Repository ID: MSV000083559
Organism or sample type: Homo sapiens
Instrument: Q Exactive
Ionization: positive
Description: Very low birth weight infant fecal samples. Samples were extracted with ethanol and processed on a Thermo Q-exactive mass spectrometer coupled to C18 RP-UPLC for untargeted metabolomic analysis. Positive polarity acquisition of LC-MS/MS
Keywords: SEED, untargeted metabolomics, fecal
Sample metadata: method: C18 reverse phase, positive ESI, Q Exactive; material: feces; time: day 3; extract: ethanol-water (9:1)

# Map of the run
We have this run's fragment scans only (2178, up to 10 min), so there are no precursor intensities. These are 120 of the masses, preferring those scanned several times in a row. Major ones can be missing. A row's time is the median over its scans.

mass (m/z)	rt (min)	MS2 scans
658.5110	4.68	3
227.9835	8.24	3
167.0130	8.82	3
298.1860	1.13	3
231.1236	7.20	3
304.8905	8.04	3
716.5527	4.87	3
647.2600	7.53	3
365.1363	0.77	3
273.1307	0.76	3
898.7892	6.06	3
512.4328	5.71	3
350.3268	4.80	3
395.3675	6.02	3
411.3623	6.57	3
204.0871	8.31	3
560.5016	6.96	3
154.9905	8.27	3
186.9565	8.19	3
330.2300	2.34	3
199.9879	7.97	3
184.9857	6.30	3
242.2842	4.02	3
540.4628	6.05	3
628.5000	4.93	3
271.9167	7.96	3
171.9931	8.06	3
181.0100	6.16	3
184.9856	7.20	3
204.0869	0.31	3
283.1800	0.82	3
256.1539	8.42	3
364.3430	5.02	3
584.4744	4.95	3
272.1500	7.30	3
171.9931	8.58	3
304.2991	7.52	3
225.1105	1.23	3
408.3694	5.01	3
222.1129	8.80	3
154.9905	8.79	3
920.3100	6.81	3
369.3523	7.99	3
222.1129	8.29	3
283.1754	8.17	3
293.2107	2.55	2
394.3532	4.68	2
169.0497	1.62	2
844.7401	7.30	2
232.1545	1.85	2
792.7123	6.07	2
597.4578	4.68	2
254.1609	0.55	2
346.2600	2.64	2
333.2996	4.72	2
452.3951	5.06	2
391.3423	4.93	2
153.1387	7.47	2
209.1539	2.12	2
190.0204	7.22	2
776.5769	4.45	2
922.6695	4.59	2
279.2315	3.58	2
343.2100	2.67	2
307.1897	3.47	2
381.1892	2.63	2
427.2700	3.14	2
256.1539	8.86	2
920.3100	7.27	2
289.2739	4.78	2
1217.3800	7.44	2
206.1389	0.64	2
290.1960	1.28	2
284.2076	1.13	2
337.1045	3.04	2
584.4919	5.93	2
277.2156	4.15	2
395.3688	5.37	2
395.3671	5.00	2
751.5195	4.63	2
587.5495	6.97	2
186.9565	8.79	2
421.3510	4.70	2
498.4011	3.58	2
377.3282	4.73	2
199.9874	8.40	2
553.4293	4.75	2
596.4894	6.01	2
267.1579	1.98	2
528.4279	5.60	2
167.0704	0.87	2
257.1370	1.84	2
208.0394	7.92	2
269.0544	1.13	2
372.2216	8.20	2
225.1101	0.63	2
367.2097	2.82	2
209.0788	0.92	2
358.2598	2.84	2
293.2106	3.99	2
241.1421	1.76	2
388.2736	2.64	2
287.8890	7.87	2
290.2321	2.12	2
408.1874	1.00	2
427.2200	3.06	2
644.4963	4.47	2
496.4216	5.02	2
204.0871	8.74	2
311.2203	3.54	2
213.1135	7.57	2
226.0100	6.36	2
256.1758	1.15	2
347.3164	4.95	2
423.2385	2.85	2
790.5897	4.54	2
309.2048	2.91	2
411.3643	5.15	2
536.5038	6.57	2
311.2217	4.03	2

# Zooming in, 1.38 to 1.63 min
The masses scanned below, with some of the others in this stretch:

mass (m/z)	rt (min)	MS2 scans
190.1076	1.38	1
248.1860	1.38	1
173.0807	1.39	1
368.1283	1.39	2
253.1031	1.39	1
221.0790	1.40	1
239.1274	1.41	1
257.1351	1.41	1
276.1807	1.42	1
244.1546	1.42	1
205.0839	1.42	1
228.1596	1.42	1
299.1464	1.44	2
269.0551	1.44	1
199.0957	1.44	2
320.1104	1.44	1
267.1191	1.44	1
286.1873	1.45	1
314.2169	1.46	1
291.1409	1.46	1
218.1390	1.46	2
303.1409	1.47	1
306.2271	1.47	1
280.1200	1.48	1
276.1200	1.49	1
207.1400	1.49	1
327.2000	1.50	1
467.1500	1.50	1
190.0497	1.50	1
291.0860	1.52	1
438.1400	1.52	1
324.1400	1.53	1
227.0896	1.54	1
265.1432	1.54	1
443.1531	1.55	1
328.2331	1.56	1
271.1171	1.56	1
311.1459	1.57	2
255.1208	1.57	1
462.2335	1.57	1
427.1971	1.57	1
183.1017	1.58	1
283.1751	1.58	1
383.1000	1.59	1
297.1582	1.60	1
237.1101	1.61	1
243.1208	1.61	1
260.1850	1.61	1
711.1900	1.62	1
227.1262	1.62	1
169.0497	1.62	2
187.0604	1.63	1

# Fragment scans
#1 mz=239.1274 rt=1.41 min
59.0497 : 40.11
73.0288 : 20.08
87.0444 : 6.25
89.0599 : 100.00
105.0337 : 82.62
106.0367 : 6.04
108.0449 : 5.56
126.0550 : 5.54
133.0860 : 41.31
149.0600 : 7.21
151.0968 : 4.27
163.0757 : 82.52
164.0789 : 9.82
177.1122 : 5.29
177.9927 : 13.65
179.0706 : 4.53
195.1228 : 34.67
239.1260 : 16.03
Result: C13H19O4+; most likely C13H18O4 as [M+H]+. No structure assigned. A better scan would help confirm this.
Peaks: m/z 239.1260 C13H19O4+ (precursor); m/z 179.0706 C10H11O3+; m/z 163.0757 C10H11O2+; m/z 151.0968 C6H15O4+; m/z 149.0600 C9H9O2+; m/z 133.0860 C6H13O3+; m/z 105.0337 C7H5O+; m/z 89.0599 C4H9O2+; m/z 87.0444 C4H7O2+; m/z 73.0288 C3H5O2+; m/z 59.0497 C3H7O+

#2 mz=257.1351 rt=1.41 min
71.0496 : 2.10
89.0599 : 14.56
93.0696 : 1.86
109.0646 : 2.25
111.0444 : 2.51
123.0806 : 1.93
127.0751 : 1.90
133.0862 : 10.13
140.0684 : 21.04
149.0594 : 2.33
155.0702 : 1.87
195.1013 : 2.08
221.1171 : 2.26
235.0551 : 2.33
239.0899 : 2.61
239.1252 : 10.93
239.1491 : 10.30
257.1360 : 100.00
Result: Best ion formula, uncertain: C11H22NaO5+. A better scan would help confirm this.

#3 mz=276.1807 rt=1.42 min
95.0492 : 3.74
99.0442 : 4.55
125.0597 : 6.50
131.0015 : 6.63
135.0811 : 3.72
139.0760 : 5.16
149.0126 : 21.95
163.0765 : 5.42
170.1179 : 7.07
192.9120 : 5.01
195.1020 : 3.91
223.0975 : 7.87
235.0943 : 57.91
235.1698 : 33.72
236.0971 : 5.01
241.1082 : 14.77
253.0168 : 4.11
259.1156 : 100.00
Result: Ion formula C13H26NO5+; adduct and structure open. A better scan would help confirm this. Some main peaks are unassigned, so the spectrum may be mixed.

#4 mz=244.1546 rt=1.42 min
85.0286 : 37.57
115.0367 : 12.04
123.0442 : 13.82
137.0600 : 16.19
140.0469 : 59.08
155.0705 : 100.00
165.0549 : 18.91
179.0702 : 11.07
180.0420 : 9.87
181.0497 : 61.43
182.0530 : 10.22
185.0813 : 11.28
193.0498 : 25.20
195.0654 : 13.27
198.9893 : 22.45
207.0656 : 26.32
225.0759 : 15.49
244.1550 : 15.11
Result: C12H22NO4+; most likely C12H18O4 as [M+NH4]+. No structure assigned.

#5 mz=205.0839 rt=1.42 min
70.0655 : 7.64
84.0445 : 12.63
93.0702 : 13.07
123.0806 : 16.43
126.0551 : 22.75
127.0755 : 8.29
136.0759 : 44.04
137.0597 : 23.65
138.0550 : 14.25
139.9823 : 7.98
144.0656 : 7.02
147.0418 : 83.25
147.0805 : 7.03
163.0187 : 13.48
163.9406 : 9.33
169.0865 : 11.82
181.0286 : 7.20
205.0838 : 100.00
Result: C10H14NaO3+; most likely C10H14O3 as [M+Na]+. No structure assigned. A better scan would help confirm this.
Peaks: m/z 205.0838 C10H14NaO3+ (precursor); m/z 169.0865 C9H13O3+; m/z 147.0805 C10H11O+; m/z 147.0418 C7H8NaO2+; m/z 137.0597 C8H9O2+; m/z 127.0755 C7H11O2+; m/z 123.0806 C8H11O+; m/z 93.0702 C7H9+

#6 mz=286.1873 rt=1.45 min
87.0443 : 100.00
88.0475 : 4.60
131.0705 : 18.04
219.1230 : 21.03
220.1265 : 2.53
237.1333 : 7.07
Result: C11H28NO7+; most likely C11H24O7 as [M+NH4]+. No structure assigned.
Possible structures for C11H24O7 [M+NH4]+ (probability): COC(O)COCCOCCOCCOCCO: 0.15; other: 0.85
Peaks: m/z 237.1333 C10H21O6+; m/z 219.1230 C10H19O5+; m/z 131.0705 C6H11O3+; m/z 87.0443 C4H7O2+

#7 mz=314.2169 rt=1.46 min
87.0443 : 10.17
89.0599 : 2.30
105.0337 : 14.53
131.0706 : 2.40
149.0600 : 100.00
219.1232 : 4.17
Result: C13H32NO7+; most likely C13H28O7 as [M+NH4]+. No structure assigned. A better scan would help confirm this.
Possible structures for C13H28O7 [M+NH4]+ (probability): hexaethylene glycol monomethyl ether, COCCOCCOCCOCCOCCOCCO: 0.29; other: 0.71
Peaks: m/z 219.1232 C10H19O5+; m/z 149.0600 C9H9O2+; m/z 105.0337 C7H5O+; m/z 87.0443 C4H7O2+

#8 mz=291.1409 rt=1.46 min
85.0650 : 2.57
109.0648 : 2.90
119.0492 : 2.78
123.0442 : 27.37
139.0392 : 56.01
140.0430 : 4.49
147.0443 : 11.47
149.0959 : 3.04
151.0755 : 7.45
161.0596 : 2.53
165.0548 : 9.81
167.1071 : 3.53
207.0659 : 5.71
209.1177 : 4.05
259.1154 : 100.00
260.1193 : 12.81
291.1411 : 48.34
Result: Elutes with scan 6, and the two masses fit one molecule, C11H24O7, as [M+NH4]+ there and [M+Na]+ here. That would make the ion C11H24NaO7+.
Peaks: m/z 291.1411 C11H24NaO7+ (precursor); m/z 259.1154 C10H20NaO6+; m/z 151.0755 C9H11O2+; m/z 139.0392 C7H7O3+; m/z 123.0442 C7H7O2+

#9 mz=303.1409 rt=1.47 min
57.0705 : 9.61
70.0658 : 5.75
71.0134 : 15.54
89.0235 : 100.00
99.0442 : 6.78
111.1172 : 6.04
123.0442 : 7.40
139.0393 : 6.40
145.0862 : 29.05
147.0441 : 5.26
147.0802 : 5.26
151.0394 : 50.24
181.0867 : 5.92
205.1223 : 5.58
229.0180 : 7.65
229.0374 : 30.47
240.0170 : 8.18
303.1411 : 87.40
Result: Best ion formula, uncertain: C12H24NaO7+. This ion alone may not settle the call.
Peaks: m/z 303.1411 C12H24NaO7+ (precursor); m/z 181.0867 C10H13O3+; m/z 151.0394 C8H7O3+; m/z 147.0802 C10H11O+; m/z 147.0441 C9H7O2+; m/z 145.0862 C7H13O3+; m/z 139.0393 C7H7O3+; m/z 123.0442 C7H7O2+; m/z 111.1172 C8H15+; m/z 99.0442 C5H7O2+; m/z 89.0235 C3H5O3+; m/z 71.0134 C3H3O2+; m/z 57.0705 C4H9+

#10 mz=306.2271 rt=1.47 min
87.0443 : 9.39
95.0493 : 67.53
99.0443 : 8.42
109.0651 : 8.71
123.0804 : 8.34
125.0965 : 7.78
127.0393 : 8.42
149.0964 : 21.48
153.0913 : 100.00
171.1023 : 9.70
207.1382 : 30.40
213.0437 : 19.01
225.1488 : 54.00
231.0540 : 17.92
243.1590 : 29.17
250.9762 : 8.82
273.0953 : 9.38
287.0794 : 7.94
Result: Best ion formula, uncertain: C15H32NO5+.
Peaks: m/z 243.1590 C13H23O4+; m/z 225.1488 C13H21O3+; m/z 207.1382 C13H19O2+; m/z 153.0913 C9H13O2+; m/z 149.0964 C10H13O+; m/z 127.0393 C6H7O3+; m/z 125.0965 C8H13O+; m/z 123.0804 C8H11O+; m/z 109.0651 C7H9O+; m/z 99.0443 C5H7O2+; m/z 95.0493 C6H7O+; m/z 87.0443 C4H7O2+

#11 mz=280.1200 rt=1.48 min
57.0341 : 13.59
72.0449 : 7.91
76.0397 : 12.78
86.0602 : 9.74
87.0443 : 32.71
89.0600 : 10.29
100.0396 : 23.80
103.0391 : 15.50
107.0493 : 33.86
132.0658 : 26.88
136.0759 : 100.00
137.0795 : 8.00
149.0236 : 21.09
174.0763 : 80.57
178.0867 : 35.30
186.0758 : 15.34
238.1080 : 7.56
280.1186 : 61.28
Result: C14H18NO5+; most likely C14H17NO5 as [M+H]+. No structure assigned.
Peaks: m/z 280.1186 C14H18NO5+ (precursor); m/z 238.1080 C12H16NO4+; m/z 186.0758 C8H12NO4+; m/z 178.0867 C10H12NO2+; m/z 174.0763 C7H12NO4+; m/z 149.0236 C8H5O3+; m/z 136.0759 C8H10NO+; m/z 132.0658 C5H10NO3+; m/z 107.0493 C7H7O+; m/z 103.0391 C4H7O3+; m/z 100.0396 C4H6NO2+; m/z 89.0600 C4H9O2+; m/z 87.0443 C4H7O2+; m/z 86.0602 C4H8NO+; m/z 76.0397 C2H6NO2+; m/z 72.0449 C3H6NO+; m/z 57.0341 C3H5O+

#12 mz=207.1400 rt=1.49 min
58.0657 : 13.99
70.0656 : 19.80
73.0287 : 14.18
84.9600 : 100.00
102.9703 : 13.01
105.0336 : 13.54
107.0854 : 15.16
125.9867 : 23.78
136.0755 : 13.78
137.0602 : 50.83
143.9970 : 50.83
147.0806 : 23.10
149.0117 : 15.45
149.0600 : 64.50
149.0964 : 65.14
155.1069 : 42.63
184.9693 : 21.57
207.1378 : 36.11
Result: Fragments with one fitting formula: 73.0287 C3H5O2+.

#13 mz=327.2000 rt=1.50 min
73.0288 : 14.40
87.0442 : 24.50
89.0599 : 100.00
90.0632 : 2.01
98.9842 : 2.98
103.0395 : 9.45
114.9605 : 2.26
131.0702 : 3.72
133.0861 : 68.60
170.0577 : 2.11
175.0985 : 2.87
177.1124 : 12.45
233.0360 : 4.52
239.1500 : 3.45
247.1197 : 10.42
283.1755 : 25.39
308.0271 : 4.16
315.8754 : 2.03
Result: [M+H]+ of C14H30O8; best candidate, uncertain: heptaethylene glycol, OCCOCCOCCOCCOCCOCCOCCO.
Possible structures for C14H30O8 [M+H]+ (probability): heptaethylene glycol, OCCOCCOCCOCCOCCOCCOCCO: 0.58; other: 0.42
Peaks: m/z 283.1755 C12H27O7+; m/z 177.1124 C8H17O4+; m/z 133.0861 C6H13O3+; m/z 103.0395 C4H7O3+; m/z 89.0599 C4H9O2+; m/z 87.0442 C4H7O2+; m/z 73.0288 C3H5O2+

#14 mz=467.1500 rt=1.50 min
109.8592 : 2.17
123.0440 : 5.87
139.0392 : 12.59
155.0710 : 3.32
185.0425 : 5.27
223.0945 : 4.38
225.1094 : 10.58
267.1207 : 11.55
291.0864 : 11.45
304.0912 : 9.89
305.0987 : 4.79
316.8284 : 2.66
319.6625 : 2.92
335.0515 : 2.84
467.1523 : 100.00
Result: Best ion formula, uncertain: C20H28NaO11+. A better scan would help confirm this.
Peaks: m/z 467.1523 C20H28NaO11+ (precursor); m/z 305.0987 C14H18NaO6+; m/z 304.0912 C14H17NaO6+•; m/z 291.0864 C15H15O6+; m/z 267.1207 C12H20NaO5+; m/z 225.1094 C10H18NaO4+; m/z 223.0945 C10H16NaO4+; m/z 185.0425 C6H10NaO5+; m/z 155.0710 C8H11O3+; m/z 139.0392 C7H7O3+; m/z 123.0440 C7H7O2+

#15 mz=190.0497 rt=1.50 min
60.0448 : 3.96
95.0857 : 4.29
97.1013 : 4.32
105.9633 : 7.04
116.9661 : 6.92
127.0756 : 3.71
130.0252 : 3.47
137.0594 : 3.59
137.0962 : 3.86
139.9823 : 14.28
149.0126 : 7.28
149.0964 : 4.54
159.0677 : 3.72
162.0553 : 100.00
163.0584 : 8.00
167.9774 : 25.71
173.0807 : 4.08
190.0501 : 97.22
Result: Likely Kynurenic acid, O=C(O)c1cc(=O)c2ccccc2[nH]1 (C10H7NO3, [M+H]+). Likely class: Quinolines and derivatives.
Possible structures for C10H7NO3 [M+H]+ (probability): Kynurenic acid, O=C(O)c1cc(=O)c2ccccc2[nH]1: 0.79; other: 0.21
Peaks: m/z 190.0501 C10H8NO3+ (precursor); m/z 162.0553 C9H8NO2+

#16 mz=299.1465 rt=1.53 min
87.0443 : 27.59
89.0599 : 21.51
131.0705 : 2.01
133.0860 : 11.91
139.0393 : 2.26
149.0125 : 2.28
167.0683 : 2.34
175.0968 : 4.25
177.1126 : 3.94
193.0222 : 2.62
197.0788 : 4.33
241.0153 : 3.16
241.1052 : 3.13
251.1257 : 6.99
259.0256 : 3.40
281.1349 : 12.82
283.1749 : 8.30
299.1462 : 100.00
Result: C13H24NaO6+; most likely C13H24O6 as [M+Na]+. No structure assigned. A better scan would help confirm this.
Peaks: m/z 299.1462 C13H24NaO6+ (precursor); m/z 281.1349 C13H22NaO5+; m/z 251.1257 C12H20NaO4+; m/z 241.1052 C10H18NaO5+; m/z 197.0788 C8H14NaO4+; m/z 177.1126 C8H17O4+; m/z 175.0968 C8H15O4+; m/z 167.0683 C7H12NaO3+; m/z 139.0393 C7H7O3+; m/z 133.0860 C6H13O3+; m/z 131.0705 C6H11O3+; m/z 89.0599 C4H9O2+; m/z 87.0443 C4H7O2+

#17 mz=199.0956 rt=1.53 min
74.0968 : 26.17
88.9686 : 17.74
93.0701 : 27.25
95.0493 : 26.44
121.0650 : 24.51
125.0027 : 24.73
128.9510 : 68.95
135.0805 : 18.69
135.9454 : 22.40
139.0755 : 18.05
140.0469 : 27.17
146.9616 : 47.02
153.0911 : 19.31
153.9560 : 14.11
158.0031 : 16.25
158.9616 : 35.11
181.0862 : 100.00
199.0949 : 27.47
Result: C10H15O4+; most likely C10H14O4 as [M+H]+. No structure assigned.
Peaks: m/z 199.0949 C10H15O4+ (precursor); m/z 181.0862 C10H13O3+; m/z 153.0911 C9H13O2+; m/z 140.0469 C7H8O3+•; m/z 139.0755 C8H11O2+; m/z 135.0805 C9H11O+; m/z 121.0650 C8H9O+; m/z 95.0493 C6H7O+; m/z 93.0701 C7H9+

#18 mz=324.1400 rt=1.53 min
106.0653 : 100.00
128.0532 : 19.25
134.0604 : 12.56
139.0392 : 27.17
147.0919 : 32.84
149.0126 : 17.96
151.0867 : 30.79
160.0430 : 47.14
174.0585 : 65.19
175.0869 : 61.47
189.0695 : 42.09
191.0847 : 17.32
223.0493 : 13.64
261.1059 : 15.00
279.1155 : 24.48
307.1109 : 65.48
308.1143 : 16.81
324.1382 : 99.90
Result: [M+H]+ of C15H21N3O3S; best candidate, uncertain: CC1(C)SC(CNC(=O)C(N)c2ccccc2)NC1C(=O)O. Likely class: Carboxylic acids and derivatives.
Possible structures for C15H21N3O3S [M+H]+ (probability): CC1(C)SC(CNC(=O)C(N)c2ccccc2)NC1C(=O)O: 0.70; other: 0.30
Peaks: m/z 324.1382 C15H22N3O3S+ (precursor); m/z 307.1109 C15H19N2O3S+; m/z 279.1155 C14H19N2O2S+; m/z 261.1059 C14H17N2OS+; m/z 191.0847 C7H15N2O2S+; m/z 189.0695 C7H13N2O2S+; m/z 175.0869 C10H11N2O+; m/z 174.0585 C7H12NO2S+; m/z 160.0430 C6H10NO2S+; m/z 151.0867 C8H11N2O+; m/z 147.0919 C9H11N2+; m/z 139.0392 C7H7O3+; m/z 134.0604 C8H8NO+; m/z 128.0532 C6H10NS+; m/z 106.0653 C7H8N+

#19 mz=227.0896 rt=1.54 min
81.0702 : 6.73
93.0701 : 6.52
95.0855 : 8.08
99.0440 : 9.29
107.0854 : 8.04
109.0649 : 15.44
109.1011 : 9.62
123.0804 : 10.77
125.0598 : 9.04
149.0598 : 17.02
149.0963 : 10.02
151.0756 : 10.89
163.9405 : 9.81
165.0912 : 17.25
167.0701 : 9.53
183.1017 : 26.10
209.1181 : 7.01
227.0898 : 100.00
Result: C9H16NaO5+; most likely C9H16O5 as [M+Na]+. No structure assigned. This ion alone may not settle the call.
Peaks: m/z 227.0898 C9H16NaO5+ (precursor); m/z 167.0701 C9H11O3+; m/z 151.0756 C9H11O2+; m/z 149.0598 C9H9O2+; m/z 125.0598 C7H9O2+; m/z 123.0804 C8H11O+; m/z 109.1011 C8H13+; m/z 109.0649 C7H9O+; m/z 107.0854 C8H11+; m/z 99.0440 C5H7O2+; m/z 95.0855 C7H11+; m/z 93.0701 C7H9+; m/z 81.0702 C6H9+

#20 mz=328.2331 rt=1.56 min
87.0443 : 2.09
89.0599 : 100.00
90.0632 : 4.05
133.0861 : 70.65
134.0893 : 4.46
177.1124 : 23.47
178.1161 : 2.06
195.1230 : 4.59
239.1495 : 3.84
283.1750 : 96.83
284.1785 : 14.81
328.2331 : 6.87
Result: [M+NH4]+ of C14H30O7; best candidate, uncertain: CCOCCOCCOCCOCCOCCOCCO. Likely class: Organooxygen compounds.
Possible structures for C14H30O7 [M+NH4]+ (probability): CCOCCOCCOCCOCCOCCOCCO: 0.63; other: 0.37
Peaks: m/z 328.2331 C14H34NO7+ (precursor); m/z 283.1750 C12H27O7+; m/z 195.1230 C8H19O5+; m/z 177.1124 C8H17O4+; m/z 133.0861 C6H13O3+; m/z 89.0599 C4H9O2+

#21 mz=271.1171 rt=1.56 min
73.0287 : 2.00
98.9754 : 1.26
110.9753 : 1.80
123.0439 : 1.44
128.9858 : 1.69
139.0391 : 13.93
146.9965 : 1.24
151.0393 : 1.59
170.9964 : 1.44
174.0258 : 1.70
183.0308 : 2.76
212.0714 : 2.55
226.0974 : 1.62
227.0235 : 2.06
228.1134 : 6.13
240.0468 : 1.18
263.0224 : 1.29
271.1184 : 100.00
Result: Best ion formula, uncertain: C13H19O6+. A better scan would help confirm this.

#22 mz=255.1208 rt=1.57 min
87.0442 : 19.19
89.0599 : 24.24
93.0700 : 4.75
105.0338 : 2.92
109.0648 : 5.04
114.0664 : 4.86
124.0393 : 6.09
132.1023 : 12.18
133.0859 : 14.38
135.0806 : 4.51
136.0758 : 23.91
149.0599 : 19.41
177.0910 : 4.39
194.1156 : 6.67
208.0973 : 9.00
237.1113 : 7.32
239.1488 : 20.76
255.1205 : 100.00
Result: C11H20NaO5+; most likely C11H20O5 as [M+Na]+. No structure assigned. A better scan would help confirm this.
Peaks: m/z 255.1205 C11H20NaO5+ (precursor); m/z 237.1113 C11H18NaO4+; m/z 177.0910 C11H13O2+; m/z 149.0599 C9H9O2+; m/z 135.0806 C9H11O+; m/z 133.0859 C6H13O3+; m/z 109.0648 C7H9O+; m/z 105.0338 C7H5O+; m/z 93.0700 C7H9+; m/z 89.0599 C4H9O2+; m/z 87.0442 C4H7O2+

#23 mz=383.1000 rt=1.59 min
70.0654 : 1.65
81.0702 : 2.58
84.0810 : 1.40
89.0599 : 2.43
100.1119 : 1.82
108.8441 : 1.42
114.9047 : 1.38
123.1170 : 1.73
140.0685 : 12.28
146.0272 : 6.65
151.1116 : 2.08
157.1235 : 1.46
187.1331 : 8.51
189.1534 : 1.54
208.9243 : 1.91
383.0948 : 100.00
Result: Fragments with one fitting formula: 157.1235 C9H17O2+, 123.1170 C9H15+, 100.1119 C6H14N+, 89.0599 C4H9O2+, 84.0810 C5H10N+, 81.0702 C6H9+, 70.0654 C4H8N+.

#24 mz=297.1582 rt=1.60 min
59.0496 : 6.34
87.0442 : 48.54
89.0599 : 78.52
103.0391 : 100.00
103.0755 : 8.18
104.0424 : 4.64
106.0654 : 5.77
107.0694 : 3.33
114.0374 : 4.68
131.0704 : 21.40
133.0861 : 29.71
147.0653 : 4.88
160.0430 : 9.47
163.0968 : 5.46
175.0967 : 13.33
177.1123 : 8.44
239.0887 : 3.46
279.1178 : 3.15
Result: Reads as magnesium adduct ion (MgC17H23NO2+).

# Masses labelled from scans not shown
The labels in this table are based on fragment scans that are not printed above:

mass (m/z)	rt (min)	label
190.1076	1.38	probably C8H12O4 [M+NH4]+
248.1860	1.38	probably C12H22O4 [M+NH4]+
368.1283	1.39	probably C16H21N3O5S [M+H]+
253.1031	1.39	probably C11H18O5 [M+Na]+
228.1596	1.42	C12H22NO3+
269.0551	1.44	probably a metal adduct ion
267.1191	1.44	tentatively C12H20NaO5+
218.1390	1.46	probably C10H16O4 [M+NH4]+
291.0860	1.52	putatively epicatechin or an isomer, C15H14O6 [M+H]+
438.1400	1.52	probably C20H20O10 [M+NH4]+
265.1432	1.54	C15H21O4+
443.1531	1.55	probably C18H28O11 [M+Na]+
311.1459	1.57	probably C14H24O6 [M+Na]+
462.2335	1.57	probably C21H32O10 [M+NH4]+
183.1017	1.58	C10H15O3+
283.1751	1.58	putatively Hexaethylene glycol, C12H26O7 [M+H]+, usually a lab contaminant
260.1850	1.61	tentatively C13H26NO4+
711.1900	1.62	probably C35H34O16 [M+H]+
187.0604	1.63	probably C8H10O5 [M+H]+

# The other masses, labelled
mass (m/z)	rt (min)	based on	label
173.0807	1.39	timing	probably [M+H]+ of the molecule that gives 190.1076 (C8H12O4)
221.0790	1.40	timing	probably [M+Na]+ of the molecule that gives 199.0957 (C10H14O4)
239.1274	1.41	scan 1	probably C13H18O4 [M+H]+
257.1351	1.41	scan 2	tentatively C11H22NaO5+
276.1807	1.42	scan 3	probably C13H26NO5+ (the spectrum may be mixed)
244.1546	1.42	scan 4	probably C12H18O4 [M+NH4]+
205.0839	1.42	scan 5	probably C10H14O3 [M+Na]+
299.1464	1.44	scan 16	probably C13H24O6 [M+Na]+
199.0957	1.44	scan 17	probably C10H14O4 [M+H]+
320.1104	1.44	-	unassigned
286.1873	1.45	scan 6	probably C11H24O7 [M+NH4]+
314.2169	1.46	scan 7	probably C13H28O7 [M+NH4]+
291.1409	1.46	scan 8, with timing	probably [M+Na]+ of the molecule that gives 286.1873 (C11H24O7)
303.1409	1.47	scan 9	tentatively C12H24NaO7+
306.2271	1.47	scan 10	tentatively C15H32NO5+
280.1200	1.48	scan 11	probably C14H17NO5 [M+H]+
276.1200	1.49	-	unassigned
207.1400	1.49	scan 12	unassigned
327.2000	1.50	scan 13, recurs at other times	tentatively heptaethylene glycol, C14H30O8 [M+H]+, usually a lab contaminant (perhaps background, or a peak's tail)
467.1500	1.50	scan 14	tentatively C20H28NaO11+
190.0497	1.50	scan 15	likely Kynurenic acid, C10H7NO3 [M+H]+
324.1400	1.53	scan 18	tentatively CC1(C)SC(CNC(=O)C(N)c2ccccc2)NC1C(=O)O, C15H21N3O3S [M+H]+
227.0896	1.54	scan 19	probably C9H16O5 [M+Na]+
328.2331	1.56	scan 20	tentatively CCOCCOCCOCCOCCOCCOCCO, C14H30O7 [M+NH4]+, usually a lab contaminant
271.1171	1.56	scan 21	tentatively C13H19O6+
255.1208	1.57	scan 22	probably C11H20O5 [M+Na]+
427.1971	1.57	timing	probably [M+H-H2O]+ of the molecule that gives 462.2335 (C21H32O10)
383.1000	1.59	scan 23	unassigned
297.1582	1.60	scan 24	probably a magnesium adduct ion
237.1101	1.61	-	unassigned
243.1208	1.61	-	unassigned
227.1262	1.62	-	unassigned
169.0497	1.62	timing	probably [M+H-H2O]+ of the molecule that gives 187.0604 (C8H10O5)

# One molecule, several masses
- At 1.38 min, 2 masses probably come from one molecule, C8H12O4: 190.1076 [M+NH4]+ and 173.0807 [M+H]+.
- At 1.44 min, 2 masses probably come from one molecule, C10H14O4: 199.0957 [M+H]+ and 221.0790 [M+Na]+.
- At 1.45 min, 2 masses probably come from one molecule, C11H24O7: 286.1873 [M+NH4]+ and 291.1409 [M+Na]+.
- At 1.57 min, 2 masses probably come from one molecule, C21H32O10: 462.2335 [M+NH4]+ and 427.1971 [M+H-H2O]+.
- At 1.63 min, 2 masses probably come from one molecule, C8H10O5: 187.0604 [M+H]+ and 169.0497 [M+H-H2O]+.